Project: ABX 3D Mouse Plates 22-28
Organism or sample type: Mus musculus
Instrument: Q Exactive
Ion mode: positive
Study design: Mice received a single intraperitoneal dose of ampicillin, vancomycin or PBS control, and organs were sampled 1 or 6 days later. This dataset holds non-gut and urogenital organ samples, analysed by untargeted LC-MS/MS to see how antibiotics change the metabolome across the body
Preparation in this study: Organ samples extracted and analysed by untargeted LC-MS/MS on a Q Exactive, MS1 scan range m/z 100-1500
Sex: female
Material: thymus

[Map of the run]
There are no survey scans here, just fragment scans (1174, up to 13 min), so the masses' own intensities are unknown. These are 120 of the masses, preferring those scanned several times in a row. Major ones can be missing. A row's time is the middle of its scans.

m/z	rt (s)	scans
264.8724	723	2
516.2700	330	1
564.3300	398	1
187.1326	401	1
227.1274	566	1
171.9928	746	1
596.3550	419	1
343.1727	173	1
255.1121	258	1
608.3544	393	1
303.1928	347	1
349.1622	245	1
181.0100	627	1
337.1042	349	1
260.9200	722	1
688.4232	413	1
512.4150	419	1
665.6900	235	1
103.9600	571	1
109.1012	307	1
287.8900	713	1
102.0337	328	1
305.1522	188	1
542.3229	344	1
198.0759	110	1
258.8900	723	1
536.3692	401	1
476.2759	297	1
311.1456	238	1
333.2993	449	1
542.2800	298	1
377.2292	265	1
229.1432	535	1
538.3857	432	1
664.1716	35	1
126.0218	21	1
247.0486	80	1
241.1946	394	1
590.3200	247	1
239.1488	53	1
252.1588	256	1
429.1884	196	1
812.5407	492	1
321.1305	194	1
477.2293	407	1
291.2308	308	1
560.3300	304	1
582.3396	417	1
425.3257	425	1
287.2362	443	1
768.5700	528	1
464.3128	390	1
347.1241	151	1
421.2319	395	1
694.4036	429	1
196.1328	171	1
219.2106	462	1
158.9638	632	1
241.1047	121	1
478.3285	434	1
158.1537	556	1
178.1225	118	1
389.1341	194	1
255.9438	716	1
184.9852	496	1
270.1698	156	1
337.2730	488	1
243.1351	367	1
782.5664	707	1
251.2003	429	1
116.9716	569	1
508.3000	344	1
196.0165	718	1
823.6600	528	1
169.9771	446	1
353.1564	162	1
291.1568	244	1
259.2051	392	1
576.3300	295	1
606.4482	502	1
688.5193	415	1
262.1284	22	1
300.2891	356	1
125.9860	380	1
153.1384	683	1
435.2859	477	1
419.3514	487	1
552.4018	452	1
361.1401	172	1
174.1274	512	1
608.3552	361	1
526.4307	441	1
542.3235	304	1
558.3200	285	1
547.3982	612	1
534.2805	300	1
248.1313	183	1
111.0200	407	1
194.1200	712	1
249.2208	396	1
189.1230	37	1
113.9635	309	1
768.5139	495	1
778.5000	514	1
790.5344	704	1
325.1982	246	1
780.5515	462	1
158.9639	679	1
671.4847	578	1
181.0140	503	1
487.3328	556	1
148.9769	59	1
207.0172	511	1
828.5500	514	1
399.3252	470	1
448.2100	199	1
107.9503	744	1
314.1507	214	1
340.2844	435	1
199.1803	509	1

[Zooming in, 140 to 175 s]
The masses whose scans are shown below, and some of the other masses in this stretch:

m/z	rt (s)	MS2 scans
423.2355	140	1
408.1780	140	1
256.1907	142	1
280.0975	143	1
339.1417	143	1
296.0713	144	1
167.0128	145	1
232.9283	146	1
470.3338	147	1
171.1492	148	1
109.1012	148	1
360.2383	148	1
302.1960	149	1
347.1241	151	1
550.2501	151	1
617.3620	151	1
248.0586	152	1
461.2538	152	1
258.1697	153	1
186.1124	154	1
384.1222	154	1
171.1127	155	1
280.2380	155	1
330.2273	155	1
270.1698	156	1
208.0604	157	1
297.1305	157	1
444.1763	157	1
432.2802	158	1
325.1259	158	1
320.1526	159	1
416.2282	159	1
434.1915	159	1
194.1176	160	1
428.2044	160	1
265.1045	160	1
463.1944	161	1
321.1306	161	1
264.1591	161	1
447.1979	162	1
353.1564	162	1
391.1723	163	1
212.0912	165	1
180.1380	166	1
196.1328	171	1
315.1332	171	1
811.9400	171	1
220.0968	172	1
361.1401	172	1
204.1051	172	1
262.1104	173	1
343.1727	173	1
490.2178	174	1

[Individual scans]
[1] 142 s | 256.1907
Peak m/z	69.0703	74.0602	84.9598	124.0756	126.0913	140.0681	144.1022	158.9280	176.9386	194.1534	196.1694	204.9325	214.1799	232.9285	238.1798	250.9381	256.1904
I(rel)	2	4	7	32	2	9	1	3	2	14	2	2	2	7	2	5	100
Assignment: Low-mass fragments fit 126.0913 C7H12NO+, 124.0756 C7H10NO+, 74.0602 C3H8NO+, 69.0703 C5H9+. Tentative formulas, best first: C14H26NO3+, score 0.80. Top candidate: [M+H]+ of C14H25NO3. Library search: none.

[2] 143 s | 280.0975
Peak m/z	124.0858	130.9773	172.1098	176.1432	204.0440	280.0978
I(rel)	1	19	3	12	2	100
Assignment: [M+Na]+ of C12H19NO3S; best candidate, uncertain: CN(CCCc1ccccc1)CCS(=O)(=O)O. Confidence 0.57.
Structure candidates for C12H19NO3S [M+Na]+, most likely first: CN(CCCc1ccccc1)CCS(=O)(=O)O: 0.57 | something else: 0.43

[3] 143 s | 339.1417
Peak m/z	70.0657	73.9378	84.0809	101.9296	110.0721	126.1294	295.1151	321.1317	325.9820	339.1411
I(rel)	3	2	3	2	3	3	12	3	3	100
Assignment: Precursor loses H2O to 321.1317. Low-mass fragments fit 84.0809 C5H10N+, 70.0657 C4H8N+. Possible markers: 84.0809 (lysine or pipecolate immonium), 70.0657 (proline immonium). No confident formula. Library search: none.

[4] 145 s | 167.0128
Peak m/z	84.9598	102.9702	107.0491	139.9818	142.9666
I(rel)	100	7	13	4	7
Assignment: Probably not a sample metabolite as such: calcium adduct ion, CaC5H7N2O2+. Confidence 0.86.

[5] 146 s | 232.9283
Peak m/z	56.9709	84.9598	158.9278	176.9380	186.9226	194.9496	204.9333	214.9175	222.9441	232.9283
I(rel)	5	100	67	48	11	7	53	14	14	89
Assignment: Reads as inorganic or metal-containing ion. Confidence 0.80.

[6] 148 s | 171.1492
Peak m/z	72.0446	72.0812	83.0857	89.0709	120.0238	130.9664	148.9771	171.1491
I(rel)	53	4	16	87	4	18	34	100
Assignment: Assigned ions: 89.0709 C3H9N2O+, 83.0857 C6H11+, 72.0812 C4H10N+, 72.0446 C3H6NO+. [M+H]+ of C9H18N2O; best candidate, uncertain: 3-Cyclohexyl-1,1-dimethylurea, CN(C)C(=O)NC1CCCCC1. Confidence 0.58.
Structure candidates for C9H18N2O [M+H]+, most likely first: 3-Cyclohexyl-1,1-dimethylurea, CN(C)C(=O)NC1CCCCC1: 0.58 | something else: 0.42

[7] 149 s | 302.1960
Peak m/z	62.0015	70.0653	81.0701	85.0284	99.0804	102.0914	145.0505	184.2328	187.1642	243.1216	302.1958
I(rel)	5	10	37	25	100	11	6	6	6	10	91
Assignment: Precursor loses C3H9N to 243.1216. Assigned ions: 243.1216 C12H19O5+, 102.0914 C5H12NO+, 99.0804 C6H11O+, 85.0284 C4H5O2+, 81.0701 C6H9+, 70.0653 C4H8N+. Ion C15H28NO5+, likely [M+H]+ of C15H27NO5; structure open. Confidence 0.71.

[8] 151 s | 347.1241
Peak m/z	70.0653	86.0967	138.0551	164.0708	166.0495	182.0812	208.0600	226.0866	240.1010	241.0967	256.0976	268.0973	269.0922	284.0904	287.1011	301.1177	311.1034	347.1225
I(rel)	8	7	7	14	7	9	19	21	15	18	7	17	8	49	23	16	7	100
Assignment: Precursor loses 2 H2O to 311.1034. Peaks explained: 284.0904 C16H14NO4+, 226.0866 C14H12NO2+, 208.0600 C10H10NO4+. Ion formula probably C17H19N2O6+. Confidence 0.84.

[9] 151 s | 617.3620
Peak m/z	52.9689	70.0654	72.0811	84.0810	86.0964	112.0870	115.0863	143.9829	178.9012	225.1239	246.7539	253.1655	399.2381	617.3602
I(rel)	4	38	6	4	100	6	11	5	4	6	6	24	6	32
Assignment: Ion C26H49N8O9+, likely [M+H]+ of C26H48N8O9; structure open. Confidence 0.76.

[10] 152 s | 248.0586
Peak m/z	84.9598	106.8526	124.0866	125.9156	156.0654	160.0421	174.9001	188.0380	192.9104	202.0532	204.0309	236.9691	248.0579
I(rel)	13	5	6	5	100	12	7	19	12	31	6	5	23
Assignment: Precursor loses CH2O2 to 202.0532, C2H4O2 to 188.0380. Tentative formulas, best first: C9H14NO5S+, score 0.52. Top candidate: [M+H]+ of C9H13NO5S. If C9H14NO5S+: peaks explained: 202.0532 C8H12NO3S+, 188.0380 C7H10NO3S+, 160.0421 C6H10NO2S+, 156.0654 C7H10NO3+. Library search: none.

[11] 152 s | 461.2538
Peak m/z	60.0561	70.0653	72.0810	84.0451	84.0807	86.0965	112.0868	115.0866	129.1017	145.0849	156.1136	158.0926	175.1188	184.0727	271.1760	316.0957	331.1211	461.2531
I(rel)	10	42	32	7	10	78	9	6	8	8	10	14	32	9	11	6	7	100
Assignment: Ion C19H37N6O5S+, likely [M+H]+ of C19H36N6O5S; structure open. Confidence 0.79.

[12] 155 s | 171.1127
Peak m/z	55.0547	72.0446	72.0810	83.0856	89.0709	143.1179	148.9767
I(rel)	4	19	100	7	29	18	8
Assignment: Precursor loses CO to 143.1179. Ion C8H15N2O2+, likely [M+H]+ of C8H14N2O2; structure open. Confidence 0.88. Class: Carboxylic acids and derivatives.
Structure candidates for C8H14N2O2 [M+H]+, most likely first: 2-methyl-5-propan-2-yl-2,5-dihydropyrazine-3,6-diol, CC1N=C(O)C(C(C)C)N=C1O: 0.35 | something else: 0.65

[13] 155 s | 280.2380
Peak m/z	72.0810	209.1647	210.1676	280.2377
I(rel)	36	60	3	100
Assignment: Ion formula probably C16H30N3O+. Confidence 0.58.

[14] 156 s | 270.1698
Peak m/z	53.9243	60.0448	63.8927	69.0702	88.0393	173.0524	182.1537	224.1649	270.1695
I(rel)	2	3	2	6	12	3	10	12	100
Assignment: Fragment formulas: 224.1649 C13H22NO2+, 182.1537 C11H20NO+, 88.0393 C3H6NO2+, 69.0702 C5H9+. The ion is C14H24NO4+. Confidence 0.99.
Structure candidates for C14H23NO4 [M+H]+, most likely first: CC(C)=CCCC(C)=CCNC(CC(=O)O)C(=O)O: 0.24 | CCCCCC=CC=CCNC(CC(=O)O)C(=O)O: 0.15 | CC1C(N(CC(=O)O)CC(=O)O)CC2CC1C2(C)C: 0.04 | something else: 0.57

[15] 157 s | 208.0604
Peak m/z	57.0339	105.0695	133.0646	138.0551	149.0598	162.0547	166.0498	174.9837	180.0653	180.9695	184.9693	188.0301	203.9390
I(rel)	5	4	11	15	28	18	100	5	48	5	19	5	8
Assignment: The ion is C10H10NO4+. Confidence 0.99.

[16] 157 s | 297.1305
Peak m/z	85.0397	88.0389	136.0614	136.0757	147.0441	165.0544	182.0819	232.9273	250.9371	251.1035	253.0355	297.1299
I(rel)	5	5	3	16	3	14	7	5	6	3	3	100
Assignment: Reads as inorganic or metal-containing ion. A better scan would help confirm this. Confidence 0.78.

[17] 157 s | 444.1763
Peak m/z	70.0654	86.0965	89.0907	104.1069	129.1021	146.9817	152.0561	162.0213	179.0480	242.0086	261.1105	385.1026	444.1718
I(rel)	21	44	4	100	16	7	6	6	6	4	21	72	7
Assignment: Precursor loses C3H9N to 385.1026. Low-mass fragments fit 129.1021 C6H13N2O+, 104.1069 C5H14NO+, 86.0965 C5H12N+, 70.0654 C4H8N+. Possible markers: 104.1069 (choline), 86.0965 (leucine or isoleucine immonium), 70.0654 (proline immonium). No confident formula. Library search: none.

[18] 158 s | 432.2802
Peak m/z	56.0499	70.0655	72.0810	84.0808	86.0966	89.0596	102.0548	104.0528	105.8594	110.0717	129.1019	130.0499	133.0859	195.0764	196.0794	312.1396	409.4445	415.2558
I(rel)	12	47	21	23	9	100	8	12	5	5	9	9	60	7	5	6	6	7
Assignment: The ion is C18H42NO10+. Confidence 1.00. Class: Organooxygen compounds.

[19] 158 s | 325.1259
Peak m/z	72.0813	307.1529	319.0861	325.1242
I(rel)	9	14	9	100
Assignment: Ion formula probably C14H22NaO7+. This ion alone may not settle the call.

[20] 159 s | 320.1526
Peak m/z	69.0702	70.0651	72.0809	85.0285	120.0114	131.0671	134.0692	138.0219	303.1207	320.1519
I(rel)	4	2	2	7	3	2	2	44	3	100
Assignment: Low-mass fragments fit 85.0285 C4H5O2+, 72.0809 C4H10N+, 70.0651 C4H8N+, 69.0702 C5H9+. Tentative formulas, best first: C14H26NO5S+, score 0.11. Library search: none.

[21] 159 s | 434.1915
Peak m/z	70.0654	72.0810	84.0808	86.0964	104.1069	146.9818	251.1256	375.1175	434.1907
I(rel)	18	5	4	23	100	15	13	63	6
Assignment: Precursor loses C3H9N to 375.1175. A weak lead: LPC 9:1;O, C17H34NO8P, [M+Na]+. Confidence 0.51.

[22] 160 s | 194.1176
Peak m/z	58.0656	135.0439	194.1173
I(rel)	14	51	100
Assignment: Precursor loses C3H9N to 135.0439. Fragment formulas: 135.0439 C8H7O2+, 58.0656 C3H8N+. [M]+ of C11H16NO2; best candidate, uncertain: (4-carboxyphenyl)methyl-trimethylazanium, C[N+](C)(C)Cc1ccc(C(=O)O)cc1. Confidence 0.58.
Structure candidates for C11H16NO2 [M]+, most likely first: (4-carboxyphenyl)methyl-trimethylazanium, C[N+](C)(C)Cc1ccc(C(=O)O)cc1: 0.58 | (3-carboxyphenyl)methyl-trimethylazanium, C[N+](C)(C)Cc1cccc(C(=O)O)c1: 0.06 | something else: 0.36

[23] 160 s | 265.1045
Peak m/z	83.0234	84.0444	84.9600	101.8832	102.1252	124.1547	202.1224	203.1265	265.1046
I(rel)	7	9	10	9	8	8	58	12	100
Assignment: Ion formula probably C12H18NaO5+. May be an in-source fragment.

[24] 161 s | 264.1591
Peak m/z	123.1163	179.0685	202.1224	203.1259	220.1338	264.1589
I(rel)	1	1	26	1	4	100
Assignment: Assigned ions: 220.1338 C13H18NO2+, 202.1224 C13H16NO+, 123.1163 C9H15+. Ion C15H22NO3+, likely [M+H]+ of C15H21NO3; structure open. Confidence 0.76.

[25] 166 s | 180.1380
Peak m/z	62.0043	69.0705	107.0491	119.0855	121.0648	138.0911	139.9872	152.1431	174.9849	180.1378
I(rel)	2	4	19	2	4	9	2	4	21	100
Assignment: Precursor loses CO to 152.1431, C3H6 to 138.0911, C3H9N to 121.0648. Fragment formulas: 138.0911 C8H12NO+, 107.0491 C7H7O+. The ion is C11H18NO+. Confidence 0.95.

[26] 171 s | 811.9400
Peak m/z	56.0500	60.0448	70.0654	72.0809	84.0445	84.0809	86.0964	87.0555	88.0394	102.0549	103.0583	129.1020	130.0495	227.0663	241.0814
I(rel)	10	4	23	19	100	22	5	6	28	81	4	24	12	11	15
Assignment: Low-mass fragments fit 129.1020 C6H13N2O+, 102.0549 C4H8NO2+, 88.0394 C3H6NO2+, 84.0445 C4H6NO+, 70.0654 C4H8N+. Possible markers: 84.0445 (glutamate or glutamine fragment), 70.0654 (proline immonium). No confident formula. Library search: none.

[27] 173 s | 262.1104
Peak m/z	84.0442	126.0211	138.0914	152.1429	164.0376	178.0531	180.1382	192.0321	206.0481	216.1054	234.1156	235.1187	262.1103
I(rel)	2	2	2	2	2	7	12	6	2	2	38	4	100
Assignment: Peaks explained: 234.1156 C10H20NO3S+, 180.1382 C11H18NO+. C11H20NO4S+ fits the precursor's mass; [M+H]+ of C11H19NO4S. Structure not assigned.

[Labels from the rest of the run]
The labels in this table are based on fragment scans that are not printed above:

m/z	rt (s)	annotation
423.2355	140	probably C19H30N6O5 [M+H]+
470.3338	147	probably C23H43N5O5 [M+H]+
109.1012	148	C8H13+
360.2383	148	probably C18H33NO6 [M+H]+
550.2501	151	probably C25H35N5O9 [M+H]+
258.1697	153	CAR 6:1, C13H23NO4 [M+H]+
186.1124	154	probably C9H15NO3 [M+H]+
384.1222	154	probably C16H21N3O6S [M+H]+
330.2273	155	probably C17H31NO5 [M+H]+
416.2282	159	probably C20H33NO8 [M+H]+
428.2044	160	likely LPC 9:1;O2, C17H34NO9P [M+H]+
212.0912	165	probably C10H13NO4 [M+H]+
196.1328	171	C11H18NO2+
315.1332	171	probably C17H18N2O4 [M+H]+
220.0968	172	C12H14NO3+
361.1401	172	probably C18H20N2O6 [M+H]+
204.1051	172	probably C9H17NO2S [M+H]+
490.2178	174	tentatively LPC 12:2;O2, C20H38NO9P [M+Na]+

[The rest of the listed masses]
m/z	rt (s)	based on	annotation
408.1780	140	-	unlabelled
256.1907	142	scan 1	unlabelled
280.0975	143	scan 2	tentatively CN(CCCc1ccccc1)CCS(=O)(=O)O, C12H19NO3S [M+Na]+
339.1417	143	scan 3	unlabelled
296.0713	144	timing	probably [M+K]+ of the molecule that gives 280.0975 (tentatively CN(CCCc1ccccc1)CCS(=O)(=O)O)
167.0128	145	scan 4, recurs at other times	probably a calcium adduct ion (perhaps background, or a peak's tail)
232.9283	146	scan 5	probably an inorganic or metal-containing ion
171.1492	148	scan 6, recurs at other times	tentatively 3-Cyclohexyl-1,1-dimethylurea, C9H18N2O [M+H]+ (perhaps background, or a peak's tail)
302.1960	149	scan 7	probably C15H27NO5 [M+H]+
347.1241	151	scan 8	tentatively C17H19N2O6+
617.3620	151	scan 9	probably C26H48N8O9 [M+H]+
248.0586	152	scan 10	unlabelled
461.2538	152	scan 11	probably C19H36N6O5S [M+H]+
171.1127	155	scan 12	probably C8H14N2O2 [M+H]+
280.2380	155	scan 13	tentatively C16H30N3O+
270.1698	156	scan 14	C14H24NO4+
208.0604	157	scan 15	C10H10NO4+
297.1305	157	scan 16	probably an inorganic or metal-containing ion
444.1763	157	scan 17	unlabelled
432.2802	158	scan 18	C18H42NO10+
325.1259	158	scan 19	tentatively C14H22NaO7+
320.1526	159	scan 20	unlabelled
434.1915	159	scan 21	tentatively LPC 9:1;O, C17H34NO8P [M+Na]+
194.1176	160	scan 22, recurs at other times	tentatively (4-carboxyphenyl)methyl-trimethylazanium, C11H16NO2 [M]+, usually a lab contaminant (perhaps background, or a peak's tail)
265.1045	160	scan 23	tentatively C12H18NaO5+
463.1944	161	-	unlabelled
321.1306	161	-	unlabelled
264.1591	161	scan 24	probably C15H21NO3 [M+H]+
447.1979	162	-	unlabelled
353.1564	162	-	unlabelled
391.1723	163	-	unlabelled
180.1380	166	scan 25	C11H18NO+
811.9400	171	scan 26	unlabelled
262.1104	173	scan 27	probably C11H19NO4S [M+H]+
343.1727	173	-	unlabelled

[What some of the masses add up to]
- At 143 s, 2 masses probably come from one molecule, tentatively CN(CCCc1ccccc1)CCS(=O)(=O)O (C12H19NO3S): 280.0975 [M+Na]+ and 296.0713 [M+K]+.